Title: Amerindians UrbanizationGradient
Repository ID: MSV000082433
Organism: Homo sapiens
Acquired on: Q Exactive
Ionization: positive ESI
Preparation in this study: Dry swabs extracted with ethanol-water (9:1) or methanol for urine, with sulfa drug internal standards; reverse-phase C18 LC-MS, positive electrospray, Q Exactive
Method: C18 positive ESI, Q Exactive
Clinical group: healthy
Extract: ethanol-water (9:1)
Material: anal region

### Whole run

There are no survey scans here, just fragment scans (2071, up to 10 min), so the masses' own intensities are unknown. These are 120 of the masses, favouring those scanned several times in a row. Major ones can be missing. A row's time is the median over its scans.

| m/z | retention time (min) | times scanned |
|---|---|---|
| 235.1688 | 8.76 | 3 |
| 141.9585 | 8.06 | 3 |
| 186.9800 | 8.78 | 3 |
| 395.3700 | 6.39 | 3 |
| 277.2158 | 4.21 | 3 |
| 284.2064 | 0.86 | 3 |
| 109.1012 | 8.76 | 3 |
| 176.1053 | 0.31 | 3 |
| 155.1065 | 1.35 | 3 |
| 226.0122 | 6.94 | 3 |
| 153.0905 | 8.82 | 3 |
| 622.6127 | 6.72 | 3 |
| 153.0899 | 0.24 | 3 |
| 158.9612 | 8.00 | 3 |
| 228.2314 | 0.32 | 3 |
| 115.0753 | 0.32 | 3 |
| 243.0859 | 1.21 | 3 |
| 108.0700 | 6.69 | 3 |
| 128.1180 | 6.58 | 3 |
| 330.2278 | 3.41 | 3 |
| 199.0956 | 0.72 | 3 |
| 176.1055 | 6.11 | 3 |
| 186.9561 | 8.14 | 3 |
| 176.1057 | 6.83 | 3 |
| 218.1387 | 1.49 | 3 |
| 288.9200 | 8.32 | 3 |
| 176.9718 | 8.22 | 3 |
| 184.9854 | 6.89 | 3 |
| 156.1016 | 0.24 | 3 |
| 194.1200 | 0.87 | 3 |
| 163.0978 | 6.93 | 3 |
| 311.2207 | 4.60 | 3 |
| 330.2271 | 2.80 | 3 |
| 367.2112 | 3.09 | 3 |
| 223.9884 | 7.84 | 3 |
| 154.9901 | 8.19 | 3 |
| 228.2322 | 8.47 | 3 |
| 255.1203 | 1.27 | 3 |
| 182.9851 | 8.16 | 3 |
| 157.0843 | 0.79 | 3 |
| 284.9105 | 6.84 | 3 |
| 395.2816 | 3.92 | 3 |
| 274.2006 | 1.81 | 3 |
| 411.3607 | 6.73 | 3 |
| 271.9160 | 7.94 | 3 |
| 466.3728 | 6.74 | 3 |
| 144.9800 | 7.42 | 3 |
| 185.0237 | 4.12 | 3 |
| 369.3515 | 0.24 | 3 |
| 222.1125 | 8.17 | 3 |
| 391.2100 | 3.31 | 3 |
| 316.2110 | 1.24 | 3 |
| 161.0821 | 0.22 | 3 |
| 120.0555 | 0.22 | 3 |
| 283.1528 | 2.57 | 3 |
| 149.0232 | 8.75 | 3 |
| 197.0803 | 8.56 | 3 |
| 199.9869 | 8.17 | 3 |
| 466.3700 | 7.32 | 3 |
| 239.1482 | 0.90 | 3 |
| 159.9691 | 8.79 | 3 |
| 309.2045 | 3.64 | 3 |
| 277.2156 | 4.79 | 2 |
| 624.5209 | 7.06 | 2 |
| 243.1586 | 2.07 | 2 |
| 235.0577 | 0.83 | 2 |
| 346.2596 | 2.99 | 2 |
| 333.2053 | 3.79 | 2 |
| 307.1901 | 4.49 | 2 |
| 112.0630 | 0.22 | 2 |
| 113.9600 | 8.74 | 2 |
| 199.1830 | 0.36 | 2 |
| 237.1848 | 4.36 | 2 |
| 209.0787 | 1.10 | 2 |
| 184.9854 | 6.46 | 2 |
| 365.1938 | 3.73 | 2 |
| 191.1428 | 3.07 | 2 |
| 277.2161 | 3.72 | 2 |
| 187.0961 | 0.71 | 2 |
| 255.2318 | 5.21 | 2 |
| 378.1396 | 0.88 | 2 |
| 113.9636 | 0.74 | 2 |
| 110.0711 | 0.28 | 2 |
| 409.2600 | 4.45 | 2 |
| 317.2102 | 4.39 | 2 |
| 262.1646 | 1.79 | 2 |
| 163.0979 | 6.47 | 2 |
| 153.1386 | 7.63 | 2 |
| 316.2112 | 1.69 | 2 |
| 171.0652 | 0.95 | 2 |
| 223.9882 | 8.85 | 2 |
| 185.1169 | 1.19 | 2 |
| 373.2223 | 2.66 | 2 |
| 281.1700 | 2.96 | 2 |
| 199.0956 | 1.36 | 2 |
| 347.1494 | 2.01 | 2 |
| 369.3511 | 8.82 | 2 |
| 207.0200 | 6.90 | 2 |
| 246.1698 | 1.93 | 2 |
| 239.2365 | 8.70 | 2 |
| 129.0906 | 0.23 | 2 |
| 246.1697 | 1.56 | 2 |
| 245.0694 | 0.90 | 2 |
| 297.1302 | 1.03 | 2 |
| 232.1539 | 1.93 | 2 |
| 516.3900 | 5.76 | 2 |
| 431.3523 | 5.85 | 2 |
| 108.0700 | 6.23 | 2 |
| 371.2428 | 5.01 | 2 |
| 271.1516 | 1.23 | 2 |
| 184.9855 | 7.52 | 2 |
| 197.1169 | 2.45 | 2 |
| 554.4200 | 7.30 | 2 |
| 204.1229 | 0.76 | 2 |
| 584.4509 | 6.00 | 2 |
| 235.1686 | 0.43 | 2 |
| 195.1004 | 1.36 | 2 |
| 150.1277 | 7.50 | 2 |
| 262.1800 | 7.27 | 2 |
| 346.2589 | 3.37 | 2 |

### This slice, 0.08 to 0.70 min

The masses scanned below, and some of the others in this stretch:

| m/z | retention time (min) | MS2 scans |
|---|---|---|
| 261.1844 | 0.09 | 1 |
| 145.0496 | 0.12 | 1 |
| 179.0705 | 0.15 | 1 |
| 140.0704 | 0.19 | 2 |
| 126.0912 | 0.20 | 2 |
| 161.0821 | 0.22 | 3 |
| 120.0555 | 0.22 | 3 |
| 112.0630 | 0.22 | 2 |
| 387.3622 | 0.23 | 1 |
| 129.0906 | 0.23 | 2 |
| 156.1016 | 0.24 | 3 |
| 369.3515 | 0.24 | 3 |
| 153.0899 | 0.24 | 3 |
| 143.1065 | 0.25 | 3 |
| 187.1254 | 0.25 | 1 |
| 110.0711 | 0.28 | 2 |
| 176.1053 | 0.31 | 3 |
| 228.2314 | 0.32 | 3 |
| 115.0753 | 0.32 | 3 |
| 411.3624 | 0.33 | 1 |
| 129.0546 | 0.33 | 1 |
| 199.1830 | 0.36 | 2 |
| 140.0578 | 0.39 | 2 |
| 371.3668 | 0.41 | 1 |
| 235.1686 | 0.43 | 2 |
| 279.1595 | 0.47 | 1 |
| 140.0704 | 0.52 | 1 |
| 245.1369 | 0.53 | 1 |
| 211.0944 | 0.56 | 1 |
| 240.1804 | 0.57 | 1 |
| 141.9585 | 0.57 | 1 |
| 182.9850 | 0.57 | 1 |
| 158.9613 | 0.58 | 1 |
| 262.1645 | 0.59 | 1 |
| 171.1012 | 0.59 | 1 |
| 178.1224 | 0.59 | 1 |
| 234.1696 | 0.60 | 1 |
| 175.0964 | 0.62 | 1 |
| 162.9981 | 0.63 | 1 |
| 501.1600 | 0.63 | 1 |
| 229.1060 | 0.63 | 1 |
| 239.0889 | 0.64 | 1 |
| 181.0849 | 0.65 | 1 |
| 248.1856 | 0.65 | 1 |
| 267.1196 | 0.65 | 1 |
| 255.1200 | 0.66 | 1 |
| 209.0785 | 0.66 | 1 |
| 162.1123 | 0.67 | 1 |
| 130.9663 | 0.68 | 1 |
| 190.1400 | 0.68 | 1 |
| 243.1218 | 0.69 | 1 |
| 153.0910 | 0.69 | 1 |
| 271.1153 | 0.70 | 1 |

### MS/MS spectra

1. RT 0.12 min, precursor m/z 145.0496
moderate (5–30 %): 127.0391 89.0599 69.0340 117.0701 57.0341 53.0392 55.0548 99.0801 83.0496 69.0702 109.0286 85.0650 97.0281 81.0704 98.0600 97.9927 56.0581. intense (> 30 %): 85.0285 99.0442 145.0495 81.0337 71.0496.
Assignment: Composition C6H9O4+; not identified further.
Assigned peaks:
  145.0495 C6H9O4+ precursor
  127.0391 C6H7O3+ (H2O lost)
  109.0286 C6H5O2+ (2 H2O lost)
  99.0442 C5H7O2+ (CH2O2 lost)
  97.0281 C5H5O2+ (CH4O2 lost)
  89.0599 C4H9O2+ (C2O2 lost)
  85.0285 C4H5O2+ (C2H4O2 lost)
  83.0496 C5H7O+ (CH2O3 lost)
  81.0337 C5H5O+ (CH2O2 + H2O lost)
  71.0496 C4H7O+ (C2H2O3 lost)
  69.0340 C4H5O+ (C2H4O3 lost)
  57.0341 C3H5O+ (C3H4O3 lost)
  55.0548 C4H7+ (C2H2O4 lost)
  53.0392 C4H5+ (C2H4O4 lost)

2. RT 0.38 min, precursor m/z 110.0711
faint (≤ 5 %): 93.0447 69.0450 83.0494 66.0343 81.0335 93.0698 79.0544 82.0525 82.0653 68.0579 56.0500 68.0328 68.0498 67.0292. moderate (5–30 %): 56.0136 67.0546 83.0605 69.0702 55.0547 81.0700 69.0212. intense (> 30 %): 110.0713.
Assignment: C5H8N3+; most likely C5H7N3 as [M+H]+. No structure assigned.

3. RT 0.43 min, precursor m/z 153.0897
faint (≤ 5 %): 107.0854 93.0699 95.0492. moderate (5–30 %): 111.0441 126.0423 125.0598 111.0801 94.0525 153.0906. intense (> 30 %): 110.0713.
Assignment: C9H13O2+; most likely C9H12O2 as [M+H]+. No structure assigned.

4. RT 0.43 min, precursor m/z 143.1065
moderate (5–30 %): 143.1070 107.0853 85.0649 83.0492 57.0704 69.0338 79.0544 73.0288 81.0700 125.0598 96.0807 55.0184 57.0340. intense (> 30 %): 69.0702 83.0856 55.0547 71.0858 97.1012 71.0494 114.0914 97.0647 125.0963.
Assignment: C8H15O2+; most likely C8H14O2 as [M+H]+. No structure assigned.
Chance of each structure for C8H14O2 [M+H]+:
  CCCC1CCCC(=O)O1: 0.10
  something else: 0.90
Assigned peaks:
  143.1070 C8H15O2+ precursor
  107.0853 C8H11+ (2 H2O lost)
  97.1012 C7H13+ (CH2O2 lost)
  97.0647 C6H9O+ (C2H6O lost)
  85.0649 C5H9O+ (C3H6O lost)
  83.0856 C6H11+ (C2H4O2 lost)
  83.0492 C5H7O+ (C3H8O lost)
  81.0700 C6H9+ (C2H6O2 lost)
  79.0544 C6H7+
  73.0288 C3H5O2+ (C5H10 lost)
  71.0858 C5H11+ (C3H4O2 lost)
  71.0494 C4H7O+ (C4H8O lost)
  69.0702 C5H9+ (C3H6O2 lost)
  69.0338 C4H5O+ (C4H10O lost)
  57.0704 C4H9+ (C4H6O2 lost)
  57.0340 C3H5O+ (C5H10O lost)
  55.0547 C4H7+ (C4H8O2 lost)
  55.0184 C3H3O+ (C5H12O lost)

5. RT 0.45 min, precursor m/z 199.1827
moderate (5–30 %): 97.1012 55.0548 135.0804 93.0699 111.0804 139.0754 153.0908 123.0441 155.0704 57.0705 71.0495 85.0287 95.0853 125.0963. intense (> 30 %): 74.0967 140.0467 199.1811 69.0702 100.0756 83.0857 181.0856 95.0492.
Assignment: Low-mass fragments fit 83.0857 C6H11+, 74.0967 C4H12N+, 71.0495 C4H7O+, 69.0702 C5H9+, 57.0705 C4H9+, 55.0548 C4H7+.

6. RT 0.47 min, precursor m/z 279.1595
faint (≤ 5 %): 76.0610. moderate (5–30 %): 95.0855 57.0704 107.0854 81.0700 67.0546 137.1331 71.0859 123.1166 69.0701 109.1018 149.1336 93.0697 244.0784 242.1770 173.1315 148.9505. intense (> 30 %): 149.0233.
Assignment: C16H23O4+; most likely C16H22O4 as [M+H]+. No structure assigned. Likely class: Benzene and substituted derivatives.
Assigned peaks:
  149.0233 C8H5O3+
  137.1331 C10H17+
  123.1166 C9H15+
  109.1018 C8H13+
  107.0854 C8H11+
  95.0855 C7H11+
  93.0697 C7H9+
  81.0700 C6H9+
  71.0859 C5H11+
  69.0701 C5H9+
  67.0546 C5H7+
  57.0704 C4H9+

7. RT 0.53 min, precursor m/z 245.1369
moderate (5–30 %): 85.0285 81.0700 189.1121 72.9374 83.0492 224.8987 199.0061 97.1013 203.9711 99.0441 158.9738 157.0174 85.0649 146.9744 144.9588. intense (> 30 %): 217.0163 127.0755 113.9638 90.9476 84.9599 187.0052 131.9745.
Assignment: Low-mass fragments fit 127.0755 C7H11O2+, 97.1013 C7H13+, 85.0649 C5H9O+, 85.0285 C4H5O2+, 83.0492 C5H7O+, 81.0700 C6H9+.

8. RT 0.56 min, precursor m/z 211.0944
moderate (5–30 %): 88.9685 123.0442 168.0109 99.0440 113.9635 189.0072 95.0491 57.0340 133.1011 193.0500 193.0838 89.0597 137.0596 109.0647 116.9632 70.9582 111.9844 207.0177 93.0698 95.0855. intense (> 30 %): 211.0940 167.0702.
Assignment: Best ion formula, uncertain: C9H16NaO4+. This spectrum alone may not be enough to confirm it.

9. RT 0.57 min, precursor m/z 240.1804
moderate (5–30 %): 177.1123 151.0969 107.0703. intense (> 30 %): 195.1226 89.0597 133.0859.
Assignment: Likely 3,6,9,12-Tetraoxatetradecan-1-ol, CCOCCOCCOCCOCCO (C10H22O5, [M+NH4]+). Likely class: Organooxygen compounds.
Chance of each structure for C10H22O5 [M+NH4]+:
  3,6,9,12-Tetraoxatetradecan-1-ol, CCOCCOCCOCCOCCO: 0.73
  something else: 0.27
Assigned peaks:
  195.1226 C8H19O5+ (C2H7N lost)
  177.1123 C8H17O4+
  151.0969 C6H15O4+ (C4H11NO lost)
  107.0703 C4H11O3+
  89.0597 C4H9O2+

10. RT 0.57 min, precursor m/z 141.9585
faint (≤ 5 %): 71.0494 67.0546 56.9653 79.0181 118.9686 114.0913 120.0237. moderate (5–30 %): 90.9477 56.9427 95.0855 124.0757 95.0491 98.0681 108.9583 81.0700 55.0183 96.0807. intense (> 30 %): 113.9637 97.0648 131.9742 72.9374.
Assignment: Likely iron adduct ion: FeC3H4NO2+.

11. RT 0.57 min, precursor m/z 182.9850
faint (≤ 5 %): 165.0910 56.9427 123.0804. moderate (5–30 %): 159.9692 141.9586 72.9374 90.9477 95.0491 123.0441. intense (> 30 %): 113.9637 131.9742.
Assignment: Reads as inorganic or metal-containing ion.

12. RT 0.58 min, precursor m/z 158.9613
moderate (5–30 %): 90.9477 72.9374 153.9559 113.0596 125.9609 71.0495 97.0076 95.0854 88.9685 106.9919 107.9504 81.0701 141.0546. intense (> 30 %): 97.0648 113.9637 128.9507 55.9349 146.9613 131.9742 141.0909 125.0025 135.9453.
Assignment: Reads as salt cluster ion.

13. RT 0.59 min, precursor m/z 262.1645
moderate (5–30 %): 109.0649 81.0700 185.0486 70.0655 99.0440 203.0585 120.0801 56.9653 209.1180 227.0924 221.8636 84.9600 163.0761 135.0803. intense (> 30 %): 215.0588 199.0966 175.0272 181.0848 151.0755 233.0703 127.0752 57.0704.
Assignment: Best ion formula, uncertain: C12H24NO5+.

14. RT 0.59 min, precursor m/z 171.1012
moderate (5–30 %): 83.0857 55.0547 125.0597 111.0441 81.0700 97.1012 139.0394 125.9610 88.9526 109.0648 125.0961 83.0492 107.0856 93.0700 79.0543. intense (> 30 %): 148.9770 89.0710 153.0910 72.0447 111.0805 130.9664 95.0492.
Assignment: C9H15O3+; most likely C9H14O3 as [M+H]+. No structure assigned.
Assigned peaks:
  153.0910 C9H13O2+ (H2O lost)
  125.0597 C7H9O2+ (C2H6O lost)
  111.0805 C7H11O+ (C2H4O2 lost)
  111.0441 C6H7O2+ (C3H8O lost)
  109.0648 C7H9O+ (C2H6O2 lost)
  107.0856 C8H11+ (CH2O2 + H2O lost)
  97.1012 C7H13+ (C2H2O3 lost)
  95.0492 C6H7O+ (C3H8O2 lost)
  93.0700 C7H9+ (C2H6O3 lost)
  83.0857 C6H11+ (C3H4O3 lost)
  83.0492 C5H7O+ (C4H8O2 lost)
  81.0700 C6H9+ (C3H6O3 lost)
  79.0543 C6H7+ (C3H8O3 lost)
  55.0547 C4H7+

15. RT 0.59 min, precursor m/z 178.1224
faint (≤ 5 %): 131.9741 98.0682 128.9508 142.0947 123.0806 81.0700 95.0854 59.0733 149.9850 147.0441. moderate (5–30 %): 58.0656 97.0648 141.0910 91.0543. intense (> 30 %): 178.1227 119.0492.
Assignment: [M]+ of C11H16NO; best candidate, uncertain: trimethyl(phenacyl)azanium, C[N+](C)(C)CC(=O)c1ccccc1.
Chance of each structure for C11H16NO [M]+:
  trimethyl(phenacyl)azanium, C[N+](C)(C)CC(=O)c1ccccc1: 0.69
  something else: 0.31
Assigned peaks:
  178.1227 C11H16NO+ precursor
  119.0492 C8H7O+ (C3H9N lost)
  97.0648 C6H9O+ (C5H7N lost)
  91.0543 C7H7+ (C4H9NO lost)
  58.0656 C3H8N+

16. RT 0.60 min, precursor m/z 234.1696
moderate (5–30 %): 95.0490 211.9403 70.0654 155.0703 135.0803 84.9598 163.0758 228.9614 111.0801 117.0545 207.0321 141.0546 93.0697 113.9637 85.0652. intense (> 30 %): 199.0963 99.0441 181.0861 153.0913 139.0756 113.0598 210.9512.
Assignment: Best ion formula, uncertain: C11H24NO4+. This scan alone may not settle the call.

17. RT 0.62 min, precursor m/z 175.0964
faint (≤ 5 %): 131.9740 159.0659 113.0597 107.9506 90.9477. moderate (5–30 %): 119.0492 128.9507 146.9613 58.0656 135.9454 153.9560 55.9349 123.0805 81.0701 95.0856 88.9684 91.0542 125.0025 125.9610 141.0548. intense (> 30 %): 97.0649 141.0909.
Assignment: C8H15O4+; most likely C8H14O4 as [M+H]+. No structure assigned.

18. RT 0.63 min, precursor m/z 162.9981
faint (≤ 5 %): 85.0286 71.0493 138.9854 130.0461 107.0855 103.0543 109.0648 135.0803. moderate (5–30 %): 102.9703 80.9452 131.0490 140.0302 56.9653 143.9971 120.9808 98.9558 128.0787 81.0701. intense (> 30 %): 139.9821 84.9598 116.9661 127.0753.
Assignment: Reads as inorganic or metal-containing ion. This scan alone may not settle the call.

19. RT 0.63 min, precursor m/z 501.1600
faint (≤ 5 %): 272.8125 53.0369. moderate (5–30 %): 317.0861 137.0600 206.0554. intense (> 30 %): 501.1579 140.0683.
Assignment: Best ion formula, uncertain: C20H30NaO13+. This scan alone may not settle the call.

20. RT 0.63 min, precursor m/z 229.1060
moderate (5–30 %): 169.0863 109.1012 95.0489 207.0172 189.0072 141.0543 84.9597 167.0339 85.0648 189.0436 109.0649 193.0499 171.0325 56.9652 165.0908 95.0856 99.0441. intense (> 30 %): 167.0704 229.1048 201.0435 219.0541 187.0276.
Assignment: Neutral losses: CH2O2 + H2O to 165.0908. Low-mass fragments fit 109.1012 C8H13+, 109.0649 C7H9O+, 99.0441 C5H7O2+, 95.0856 C7H11+.

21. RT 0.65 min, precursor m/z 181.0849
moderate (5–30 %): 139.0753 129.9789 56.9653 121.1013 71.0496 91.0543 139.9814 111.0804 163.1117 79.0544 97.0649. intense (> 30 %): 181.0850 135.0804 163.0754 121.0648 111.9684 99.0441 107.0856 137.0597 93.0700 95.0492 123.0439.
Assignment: C10H13O3+; most likely C10H12O3 as [M+H]+. No structure assigned.
Assigned peaks:
  181.0850 C10H13O3+ precursor
  163.0754 C10H11O2+ (H2O lost)
  139.0753 C8H11O2+ (C2H2O lost)
  137.0597 C8H9O2+ (C2H4O lost)
  135.0804 C9H11O+ (CH2O2 lost)
  123.0439 C7H7O2+ (C3H6O lost)
  121.0648 C8H9O+ (C2H4O2 lost)
  111.0804 C7H11O+ (C3H2O2 lost)
  107.0856 C8H11+ (C2H2O3 lost)
  99.0441 C5H7O2+ (C5H6O lost)
  97.0649 C6H9O+ (C4H4O2 lost)
  95.0492 C6H7O+ (C4H6O2 lost)
  93.0700 C7H9+ (C3H4O3 lost)
  91.0543 C7H7+ (C3H6O3 lost)
  79.0544 C6H7+
  71.0496 C4H7O+

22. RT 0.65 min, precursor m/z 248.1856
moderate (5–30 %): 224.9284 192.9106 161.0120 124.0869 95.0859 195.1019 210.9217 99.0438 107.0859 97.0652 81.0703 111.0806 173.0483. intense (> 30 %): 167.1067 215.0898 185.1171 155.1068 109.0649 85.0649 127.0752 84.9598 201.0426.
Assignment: C12H26NO4+; most likely C12H22O4 as [M+NH4]+. No structure assigned.
Assigned peaks:
  185.1171 C10H17O3+
  167.1067 C10H15O2+
  155.1068 C9H15O2+
  127.0752 C7H11O2+
  111.0806 C7H11O+
  109.0649 C7H9O+
  107.0859 C8H11+
  99.0438 C5H7O2+
  97.0652 C6H9O+
  95.0859 C7H11+
  85.0649 C5H9O+
  81.0703 C6H9+

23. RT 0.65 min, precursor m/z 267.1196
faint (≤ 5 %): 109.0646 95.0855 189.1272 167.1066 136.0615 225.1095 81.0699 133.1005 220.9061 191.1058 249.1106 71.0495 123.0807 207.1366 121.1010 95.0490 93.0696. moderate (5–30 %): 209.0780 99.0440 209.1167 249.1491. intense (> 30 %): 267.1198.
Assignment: Best ion formula, uncertain: C12H20NaO5+.
Assigned peaks:
  267.1198 C12H20NaO5+ precursor
  249.1106 C12H18NaO4+ (H2O lost)
  225.1095 C10H18NaO4+ (C2H2O lost)
  209.1167 C12H17O3+
  209.0780 C9H14NaO4+ (C3H6O lost)
  191.1058 C12H15O2+
  167.1066 C10H15O2+
  109.0646 C7H9O+
  99.0440 C5H7O2+
  95.0855 C7H11+
  95.0490 C6H7O+
  93.0696 C7H9+
  81.0699 C6H9+
  71.0495 C4H7O+

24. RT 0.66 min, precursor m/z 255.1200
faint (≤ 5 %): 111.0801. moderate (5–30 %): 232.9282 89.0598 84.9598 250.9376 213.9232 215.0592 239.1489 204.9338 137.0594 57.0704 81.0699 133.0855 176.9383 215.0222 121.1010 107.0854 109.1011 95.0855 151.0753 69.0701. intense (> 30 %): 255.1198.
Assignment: Composition C11H20NaO5+; not identified further. This scan alone may not settle the call.

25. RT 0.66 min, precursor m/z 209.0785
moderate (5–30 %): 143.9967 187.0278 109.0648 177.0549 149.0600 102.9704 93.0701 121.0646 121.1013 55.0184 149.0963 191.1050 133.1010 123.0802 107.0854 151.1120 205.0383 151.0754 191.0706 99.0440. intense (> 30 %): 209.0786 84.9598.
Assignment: Composition C9H14NaO4+; not identified further. Another ion of the same compound would help confirm this.

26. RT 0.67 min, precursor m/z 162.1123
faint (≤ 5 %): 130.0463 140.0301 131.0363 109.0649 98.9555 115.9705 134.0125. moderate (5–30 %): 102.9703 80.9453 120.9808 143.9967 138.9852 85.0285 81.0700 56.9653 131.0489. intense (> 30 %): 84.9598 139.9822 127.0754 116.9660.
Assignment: C7H16NO3+; most likely C7H12O3 as [M+NH4]+. No structure assigned. Much of the strong signal is not assigned to this ion.

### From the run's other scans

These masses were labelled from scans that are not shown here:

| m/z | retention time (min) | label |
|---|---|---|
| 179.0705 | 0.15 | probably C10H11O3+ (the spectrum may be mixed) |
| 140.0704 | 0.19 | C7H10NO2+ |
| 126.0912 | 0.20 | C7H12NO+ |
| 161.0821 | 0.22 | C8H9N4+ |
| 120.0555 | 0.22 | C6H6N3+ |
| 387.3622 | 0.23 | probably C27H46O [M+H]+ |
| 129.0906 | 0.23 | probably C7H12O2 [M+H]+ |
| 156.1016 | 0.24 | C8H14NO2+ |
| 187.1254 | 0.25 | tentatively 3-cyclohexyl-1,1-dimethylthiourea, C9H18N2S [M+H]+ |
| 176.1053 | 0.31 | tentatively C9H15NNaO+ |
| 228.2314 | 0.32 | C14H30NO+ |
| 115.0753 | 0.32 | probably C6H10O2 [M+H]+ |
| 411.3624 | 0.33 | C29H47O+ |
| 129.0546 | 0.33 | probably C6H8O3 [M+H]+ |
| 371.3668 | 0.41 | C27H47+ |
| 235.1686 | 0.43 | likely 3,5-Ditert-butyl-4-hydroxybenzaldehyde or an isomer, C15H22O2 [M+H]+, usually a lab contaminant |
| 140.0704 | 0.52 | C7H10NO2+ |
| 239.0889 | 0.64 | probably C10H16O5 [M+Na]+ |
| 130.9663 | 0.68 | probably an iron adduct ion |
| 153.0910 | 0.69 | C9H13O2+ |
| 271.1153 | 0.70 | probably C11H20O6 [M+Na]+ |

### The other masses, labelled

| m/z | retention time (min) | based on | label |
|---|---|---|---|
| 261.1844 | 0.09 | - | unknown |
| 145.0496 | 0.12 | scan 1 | C6H9O4+ |
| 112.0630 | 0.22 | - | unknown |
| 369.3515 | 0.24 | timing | probably [M+H-H2O]+ of the molecule that gives 387.3622 (C27H46O) |
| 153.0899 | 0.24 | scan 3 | probably C9H12O2 [M+H]+ |
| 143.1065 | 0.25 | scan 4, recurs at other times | probably C8H14O2 [M+H]+ (perhaps background, or a peak's tail) |
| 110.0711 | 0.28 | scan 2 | probably C5H7N3 [M+H]+ |
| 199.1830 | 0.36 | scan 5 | unknown |
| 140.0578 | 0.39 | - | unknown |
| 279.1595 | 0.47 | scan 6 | probably C16H22O4 [M+H]+ |
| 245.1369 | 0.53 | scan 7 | unknown |
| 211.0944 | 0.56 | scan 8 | tentatively C9H16NaO4+ |
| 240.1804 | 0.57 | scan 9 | likely 3,6,9,12-Tetraoxatetradecan-1-ol, C10H22O5 [M+NH4]+, usually a lab contaminant |
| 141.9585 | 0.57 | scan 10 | probably an iron adduct ion |
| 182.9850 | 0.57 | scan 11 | probably an inorganic or metal-containing ion |
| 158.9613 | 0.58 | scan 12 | probably a salt cluster ion |
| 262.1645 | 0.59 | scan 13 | tentatively C12H24NO5+ |
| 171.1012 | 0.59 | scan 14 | probably C9H14O3 [M+H]+ |
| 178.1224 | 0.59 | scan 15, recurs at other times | tentatively trimethyl(phenacyl)azanium, C11H16NO [M]+ (perhaps background, or a peak's tail) |
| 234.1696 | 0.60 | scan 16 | tentatively C11H24NO4+ |
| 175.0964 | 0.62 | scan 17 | probably C8H14O4 [M+H]+ |
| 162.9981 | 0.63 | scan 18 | probably an inorganic or metal-containing ion |
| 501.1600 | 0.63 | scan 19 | tentatively C20H30NaO13+ |
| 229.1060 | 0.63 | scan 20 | unknown |
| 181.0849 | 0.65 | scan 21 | probably C10H12O3 [M+H]+ |
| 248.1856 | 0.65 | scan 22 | probably C12H22O4 [M+NH4]+ |
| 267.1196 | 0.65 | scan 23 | tentatively C12H20NaO5+ |
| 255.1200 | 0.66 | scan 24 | probably C11H20NaO5+ |
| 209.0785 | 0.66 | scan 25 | probably C9H14NaO4+ |
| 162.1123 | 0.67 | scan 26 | probably C7H12O3 [M+NH4]+ (the spectrum may be mixed) |
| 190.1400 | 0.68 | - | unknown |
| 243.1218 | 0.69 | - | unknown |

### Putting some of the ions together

- At 0.23 min, 2 masses probably come from one molecule, C27H46O: 387.3622 [M+H]+ and 369.3515 [M+H-H2O]+.